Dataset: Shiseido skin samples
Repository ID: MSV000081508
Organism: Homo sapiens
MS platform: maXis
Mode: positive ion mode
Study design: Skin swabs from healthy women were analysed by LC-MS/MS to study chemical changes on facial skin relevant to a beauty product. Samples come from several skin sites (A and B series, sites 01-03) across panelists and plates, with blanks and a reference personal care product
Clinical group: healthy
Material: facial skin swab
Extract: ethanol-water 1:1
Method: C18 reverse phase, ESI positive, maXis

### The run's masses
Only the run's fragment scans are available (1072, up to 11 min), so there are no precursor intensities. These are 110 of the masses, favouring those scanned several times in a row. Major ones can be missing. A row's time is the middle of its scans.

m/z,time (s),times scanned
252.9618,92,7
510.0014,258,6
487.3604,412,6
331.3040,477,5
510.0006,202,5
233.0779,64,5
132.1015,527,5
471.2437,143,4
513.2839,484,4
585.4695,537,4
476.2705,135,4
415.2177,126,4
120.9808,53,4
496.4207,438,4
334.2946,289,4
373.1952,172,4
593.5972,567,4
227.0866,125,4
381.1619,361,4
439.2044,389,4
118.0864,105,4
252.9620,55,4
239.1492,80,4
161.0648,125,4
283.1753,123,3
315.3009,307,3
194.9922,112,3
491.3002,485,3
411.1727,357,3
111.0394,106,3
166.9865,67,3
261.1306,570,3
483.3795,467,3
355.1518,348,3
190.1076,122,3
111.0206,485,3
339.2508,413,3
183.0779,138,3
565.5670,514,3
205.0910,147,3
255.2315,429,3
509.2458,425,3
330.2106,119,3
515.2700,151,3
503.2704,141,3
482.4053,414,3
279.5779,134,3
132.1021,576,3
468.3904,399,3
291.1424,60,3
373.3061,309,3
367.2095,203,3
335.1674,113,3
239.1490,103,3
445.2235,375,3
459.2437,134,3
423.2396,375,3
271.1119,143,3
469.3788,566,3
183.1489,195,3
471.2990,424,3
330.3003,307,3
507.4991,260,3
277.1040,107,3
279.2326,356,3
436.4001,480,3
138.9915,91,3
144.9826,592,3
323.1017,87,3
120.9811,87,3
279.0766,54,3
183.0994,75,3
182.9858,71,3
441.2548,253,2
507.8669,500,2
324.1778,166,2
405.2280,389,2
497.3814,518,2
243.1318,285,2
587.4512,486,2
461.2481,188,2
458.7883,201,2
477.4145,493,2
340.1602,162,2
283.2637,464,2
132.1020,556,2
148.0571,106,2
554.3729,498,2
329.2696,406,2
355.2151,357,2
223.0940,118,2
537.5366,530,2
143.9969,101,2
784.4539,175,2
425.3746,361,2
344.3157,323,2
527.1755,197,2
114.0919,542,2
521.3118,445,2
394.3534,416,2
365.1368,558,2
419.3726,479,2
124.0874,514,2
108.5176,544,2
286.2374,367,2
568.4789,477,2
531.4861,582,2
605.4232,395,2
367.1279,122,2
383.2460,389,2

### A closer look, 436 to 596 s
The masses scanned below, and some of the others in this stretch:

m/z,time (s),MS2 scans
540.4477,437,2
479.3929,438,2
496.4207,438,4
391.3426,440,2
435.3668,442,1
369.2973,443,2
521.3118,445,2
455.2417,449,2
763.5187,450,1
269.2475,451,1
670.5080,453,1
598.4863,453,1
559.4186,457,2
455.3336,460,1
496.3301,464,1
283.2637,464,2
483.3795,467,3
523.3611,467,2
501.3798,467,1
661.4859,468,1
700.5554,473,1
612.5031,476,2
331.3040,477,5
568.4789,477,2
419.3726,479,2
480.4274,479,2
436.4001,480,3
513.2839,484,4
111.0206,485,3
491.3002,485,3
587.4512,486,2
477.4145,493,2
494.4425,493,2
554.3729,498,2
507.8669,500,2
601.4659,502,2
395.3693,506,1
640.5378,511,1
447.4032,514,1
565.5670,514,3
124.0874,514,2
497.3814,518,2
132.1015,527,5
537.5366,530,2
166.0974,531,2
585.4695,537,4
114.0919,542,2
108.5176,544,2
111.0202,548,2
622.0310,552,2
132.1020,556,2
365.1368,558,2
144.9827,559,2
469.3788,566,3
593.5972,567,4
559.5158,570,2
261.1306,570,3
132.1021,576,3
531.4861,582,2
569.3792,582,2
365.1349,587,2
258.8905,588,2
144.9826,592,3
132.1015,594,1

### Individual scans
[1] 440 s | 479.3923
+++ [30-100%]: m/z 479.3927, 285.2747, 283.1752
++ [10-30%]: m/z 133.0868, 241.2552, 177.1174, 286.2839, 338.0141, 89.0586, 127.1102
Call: C26H55O7+; most likely C26H54O7 as [M+H]+. No structure assigned.

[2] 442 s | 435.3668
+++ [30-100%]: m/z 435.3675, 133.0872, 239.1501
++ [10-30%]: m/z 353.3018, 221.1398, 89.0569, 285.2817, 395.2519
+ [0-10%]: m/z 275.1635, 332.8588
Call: C24H51O6+; most likely C24H50O6 as [M+H]+. No structure assigned. A better scan would help confirm this. Estimated probability 0.73.
Chance of each structure for C24H50O6 [M+H]+:
CCCCCCCCCCCCCCOCCOCCOCCOCCOCCO 22%
CCCCCCCCOCCOCCOCCOCCOCCOCCCCCC 14%
CCCCCCCOCCOCCOCCOCCOCCOCCCCCCC 6%
CCCCCCCCCCOCCOCCOCCOCCOCCOCCCC 3%
not listed 55%
Peak assignments:
435.3675: C24H51O6+ (precursor)
353.3018: C22H41O3+
285.2817: C18H37O2+
239.1501: C10H23O6+

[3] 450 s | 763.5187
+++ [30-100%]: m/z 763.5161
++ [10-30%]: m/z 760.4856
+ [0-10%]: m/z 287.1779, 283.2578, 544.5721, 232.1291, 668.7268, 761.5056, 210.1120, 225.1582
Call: Unassigned.

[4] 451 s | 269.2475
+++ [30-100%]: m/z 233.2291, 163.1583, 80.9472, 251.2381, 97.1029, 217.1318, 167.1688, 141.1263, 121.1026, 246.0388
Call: C17H33O2+; most likely C17H32O2 as [M+H]+. No structure assigned.

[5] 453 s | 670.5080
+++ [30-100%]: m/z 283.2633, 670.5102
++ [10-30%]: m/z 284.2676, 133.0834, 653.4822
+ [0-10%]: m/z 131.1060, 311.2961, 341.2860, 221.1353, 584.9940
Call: Tentatively CCCCCCCCCCCCCCCC(=O)OCCOCCOCCOCCOCCOCCOCCOCCOCCO or a related isomer (C34H68O11, [M+NH4]+). A better scan would help confirm this. Estimated probability 0.64.
Peak assignments:
670.5102: C34H72NO11+ (precursor)
653.4822: C34H69O11+
341.2860: C24H37O+
311.2961: C20H39O2+
283.2633: C18H35O2+
221.1353: C17H17+
131.1060: C7H15O2+

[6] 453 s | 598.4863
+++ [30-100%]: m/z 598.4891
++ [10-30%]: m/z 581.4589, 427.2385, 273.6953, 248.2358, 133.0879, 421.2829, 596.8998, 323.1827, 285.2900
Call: Losses from the precursor: NH3 to 581.4589.

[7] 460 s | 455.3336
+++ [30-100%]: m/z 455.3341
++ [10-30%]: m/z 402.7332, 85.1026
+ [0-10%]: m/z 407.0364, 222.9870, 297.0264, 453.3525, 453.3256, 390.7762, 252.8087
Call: Ion formula probably C24H48NaO6+. This ion alone may not settle the call.

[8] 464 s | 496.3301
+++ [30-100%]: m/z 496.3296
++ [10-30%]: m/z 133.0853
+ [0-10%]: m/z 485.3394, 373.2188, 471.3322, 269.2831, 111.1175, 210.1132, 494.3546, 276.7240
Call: By mass alone: 111.1175 C8H15+.

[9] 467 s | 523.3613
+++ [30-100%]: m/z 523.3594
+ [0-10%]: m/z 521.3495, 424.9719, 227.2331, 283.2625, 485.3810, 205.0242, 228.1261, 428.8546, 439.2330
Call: The ion is C28H52NaO7+. This ion alone may not settle the call.

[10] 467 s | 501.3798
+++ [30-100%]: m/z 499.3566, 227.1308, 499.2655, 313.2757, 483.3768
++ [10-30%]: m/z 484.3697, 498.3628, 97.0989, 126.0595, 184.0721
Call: The ion is C28H53O7+. A better scan would help confirm this. Much of the strong signal is not assigned to this ion.

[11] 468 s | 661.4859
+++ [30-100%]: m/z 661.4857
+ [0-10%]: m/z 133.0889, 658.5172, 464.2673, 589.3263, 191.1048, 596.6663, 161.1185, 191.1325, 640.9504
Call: Ion formula probably C34H70NaO10+. This ion alone may not settle the call.

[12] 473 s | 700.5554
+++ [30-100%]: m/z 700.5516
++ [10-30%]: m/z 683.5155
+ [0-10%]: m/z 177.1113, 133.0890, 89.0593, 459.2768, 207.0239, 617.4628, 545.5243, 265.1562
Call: Ion formula probably C36H78NO11+. A better scan would help confirm this.

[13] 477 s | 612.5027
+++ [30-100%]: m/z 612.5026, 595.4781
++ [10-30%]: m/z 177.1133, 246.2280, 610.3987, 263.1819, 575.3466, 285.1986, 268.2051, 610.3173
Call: Ion formula probably C32H70NO9+. A better scan would help confirm this.

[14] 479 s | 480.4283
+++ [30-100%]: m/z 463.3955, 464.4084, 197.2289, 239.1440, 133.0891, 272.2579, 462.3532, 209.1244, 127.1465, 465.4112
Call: Ion formula probably C26H58NO6+. A better scan would help confirm this.

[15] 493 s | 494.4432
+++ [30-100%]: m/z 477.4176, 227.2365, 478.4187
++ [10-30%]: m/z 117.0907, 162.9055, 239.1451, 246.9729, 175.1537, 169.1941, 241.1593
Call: Ion formula probably C27H60NO6+. This ion alone may not settle the call. Estimated probability 0.79.
Peak assignments:
477.4176: C27H57O6+
227.2365: C15H31O+
169.1941: C12H25+
117.0907: C6H13O2+

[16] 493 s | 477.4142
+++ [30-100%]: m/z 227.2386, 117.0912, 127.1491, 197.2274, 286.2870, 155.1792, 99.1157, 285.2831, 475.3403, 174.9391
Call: C27H57O6+; most likely C27H56O6 as [M+H]+. No structure assigned. Estimated probability 0.85. Likely class: Organooxygen compounds. A better scan would help confirm this.
Chance of each structure for C27H56O6 [M+H]+:
CCCCCCCCCCCCOC(C)COC(C)COC(C)COC(C)COC(C)CO 9%
CCCCCCCCCCCCOCC(C)OCC(C)OCC(C)OCC(C)OCC(C)O (in silico) 8%
not listed 83%
Peak assignments:
227.2386: C15H31O+
197.2274: C14H29+
155.1792: C11H23+
127.1491: C9H19+
117.0912: C6H13O2+
99.1157: C7H15+

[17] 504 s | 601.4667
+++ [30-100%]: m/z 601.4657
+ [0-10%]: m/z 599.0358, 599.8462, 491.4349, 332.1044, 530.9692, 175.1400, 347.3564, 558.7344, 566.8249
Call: Ion formula probably C32H66NaO8+. This ion alone may not settle the call.

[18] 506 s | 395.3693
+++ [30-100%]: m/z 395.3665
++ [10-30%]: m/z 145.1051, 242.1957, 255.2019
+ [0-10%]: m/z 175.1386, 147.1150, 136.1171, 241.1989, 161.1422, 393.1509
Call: Ion formula probably C29H47+. A better scan would help confirm this.

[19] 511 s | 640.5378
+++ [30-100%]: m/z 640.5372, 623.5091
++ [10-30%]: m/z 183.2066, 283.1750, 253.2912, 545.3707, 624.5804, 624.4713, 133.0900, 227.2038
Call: The ion is C34H74NO9+. A better scan would help confirm this.

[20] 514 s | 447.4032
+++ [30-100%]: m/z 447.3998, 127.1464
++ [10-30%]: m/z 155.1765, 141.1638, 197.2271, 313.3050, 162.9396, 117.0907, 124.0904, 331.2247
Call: Ion formula probably C26H55O5+. This ion alone may not settle the call.

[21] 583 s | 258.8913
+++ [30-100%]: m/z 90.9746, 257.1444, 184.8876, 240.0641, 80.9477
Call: Likely salt cluster ion: CH5O4Cl2Na3K+. A better scan would help confirm this. Estimated probability 0.93.

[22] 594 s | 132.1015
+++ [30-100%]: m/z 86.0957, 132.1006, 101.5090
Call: C6H14NO2+; most likely C6H13NO2 as [M+H]+. No structure assigned. A better scan would help confirm this. Estimated probability 0.83.
Chance of each structure for C6H13NO2 [M+H]+:
Isoleucine, CCC(C)C(N)C(=O)O 27%
Leucine, CC(C)CC(N)C(=O)O 5%
not listed 68%
Peak assignments:
132.1006: C6H14NO2+ (precursor)
86.0957: C5H12N+

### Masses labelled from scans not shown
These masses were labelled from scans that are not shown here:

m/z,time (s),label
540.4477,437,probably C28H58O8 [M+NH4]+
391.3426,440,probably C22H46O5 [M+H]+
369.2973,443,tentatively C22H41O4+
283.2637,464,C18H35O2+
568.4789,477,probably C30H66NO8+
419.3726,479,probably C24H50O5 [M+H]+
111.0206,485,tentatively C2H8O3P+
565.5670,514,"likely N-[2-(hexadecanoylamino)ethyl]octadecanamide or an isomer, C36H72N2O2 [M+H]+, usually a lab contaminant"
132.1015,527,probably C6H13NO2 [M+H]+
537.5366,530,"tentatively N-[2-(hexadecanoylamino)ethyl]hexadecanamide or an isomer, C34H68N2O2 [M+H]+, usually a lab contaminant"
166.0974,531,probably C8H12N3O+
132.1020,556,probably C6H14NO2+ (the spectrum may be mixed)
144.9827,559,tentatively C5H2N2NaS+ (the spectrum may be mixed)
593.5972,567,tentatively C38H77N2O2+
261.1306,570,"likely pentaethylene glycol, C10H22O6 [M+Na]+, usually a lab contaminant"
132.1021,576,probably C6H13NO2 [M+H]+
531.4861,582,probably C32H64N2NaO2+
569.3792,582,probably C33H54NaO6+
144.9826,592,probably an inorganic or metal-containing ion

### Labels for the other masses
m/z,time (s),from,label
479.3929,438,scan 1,probably C26H54O7 [M+H]+
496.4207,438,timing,probably [M+NH4]+ of the molecule that gives 479.3929 (C26H54O7)
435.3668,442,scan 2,probably C24H50O6 [M+H]+
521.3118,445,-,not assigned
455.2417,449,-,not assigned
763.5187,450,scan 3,not assigned
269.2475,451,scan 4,probably C17H32O2 [M+H]+
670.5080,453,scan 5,"tentatively CCCCCCCCCCCCCCCC(=O)OCCOCCOCCOCCOCCOCCOCCOCCOCCO or an isomer, C34H68O11 [M+NH4]+, usually a lab contaminant"
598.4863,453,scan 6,not assigned
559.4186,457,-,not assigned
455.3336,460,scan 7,tentatively C24H48NaO6+
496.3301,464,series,"likely a PEG-type polymer or detergent, in a series with steps of C2H4O"
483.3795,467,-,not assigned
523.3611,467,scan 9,probably C28H52NaO7+
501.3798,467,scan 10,probably C28H53O7+ (the spectrum may be mixed)
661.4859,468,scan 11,tentatively C34H70NaO10+
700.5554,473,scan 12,tentatively C36H78NO11+
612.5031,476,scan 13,tentatively C32H70NO9+
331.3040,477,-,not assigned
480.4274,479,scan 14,tentatively C26H58NO6+
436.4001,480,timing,probably [M+NH4]+ of the molecule that gives 419.3726 (C24H50O5)
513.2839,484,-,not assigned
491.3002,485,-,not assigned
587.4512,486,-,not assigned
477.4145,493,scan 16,probably C27H56O6 [M+H]+
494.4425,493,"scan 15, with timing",probably [M+NH4]+ of the molecule that gives 477.4145 (C27H56O6)
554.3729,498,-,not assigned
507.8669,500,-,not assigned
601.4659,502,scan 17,tentatively C32H66NaO8+
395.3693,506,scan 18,tentatively C29H47+
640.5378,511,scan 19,probably C34H74NO9+
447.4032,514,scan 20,tentatively C26H55O5+
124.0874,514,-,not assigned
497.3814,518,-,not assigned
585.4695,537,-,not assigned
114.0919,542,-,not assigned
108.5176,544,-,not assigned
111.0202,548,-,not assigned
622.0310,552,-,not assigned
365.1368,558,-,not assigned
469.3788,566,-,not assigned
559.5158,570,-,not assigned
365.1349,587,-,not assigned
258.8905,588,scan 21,probably a salt cluster ion
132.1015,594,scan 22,probably C6H13NO2 [M+H]+

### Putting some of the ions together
- At 438 s, 2 masses probably come from one molecule, C26H54O7: 479.3929 [M+H]+ and 496.4207 [M+NH4]+.
- At 479 s, 2 masses probably come from one molecule, C24H50O5: 419.3726 [M+H]+ and 436.4001 [M+NH4]+.
- At 493 s, 2 masses probably come from one molecule, C27H56O6: 477.4145 [M+H]+ and 494.4425 [M+NH4]+.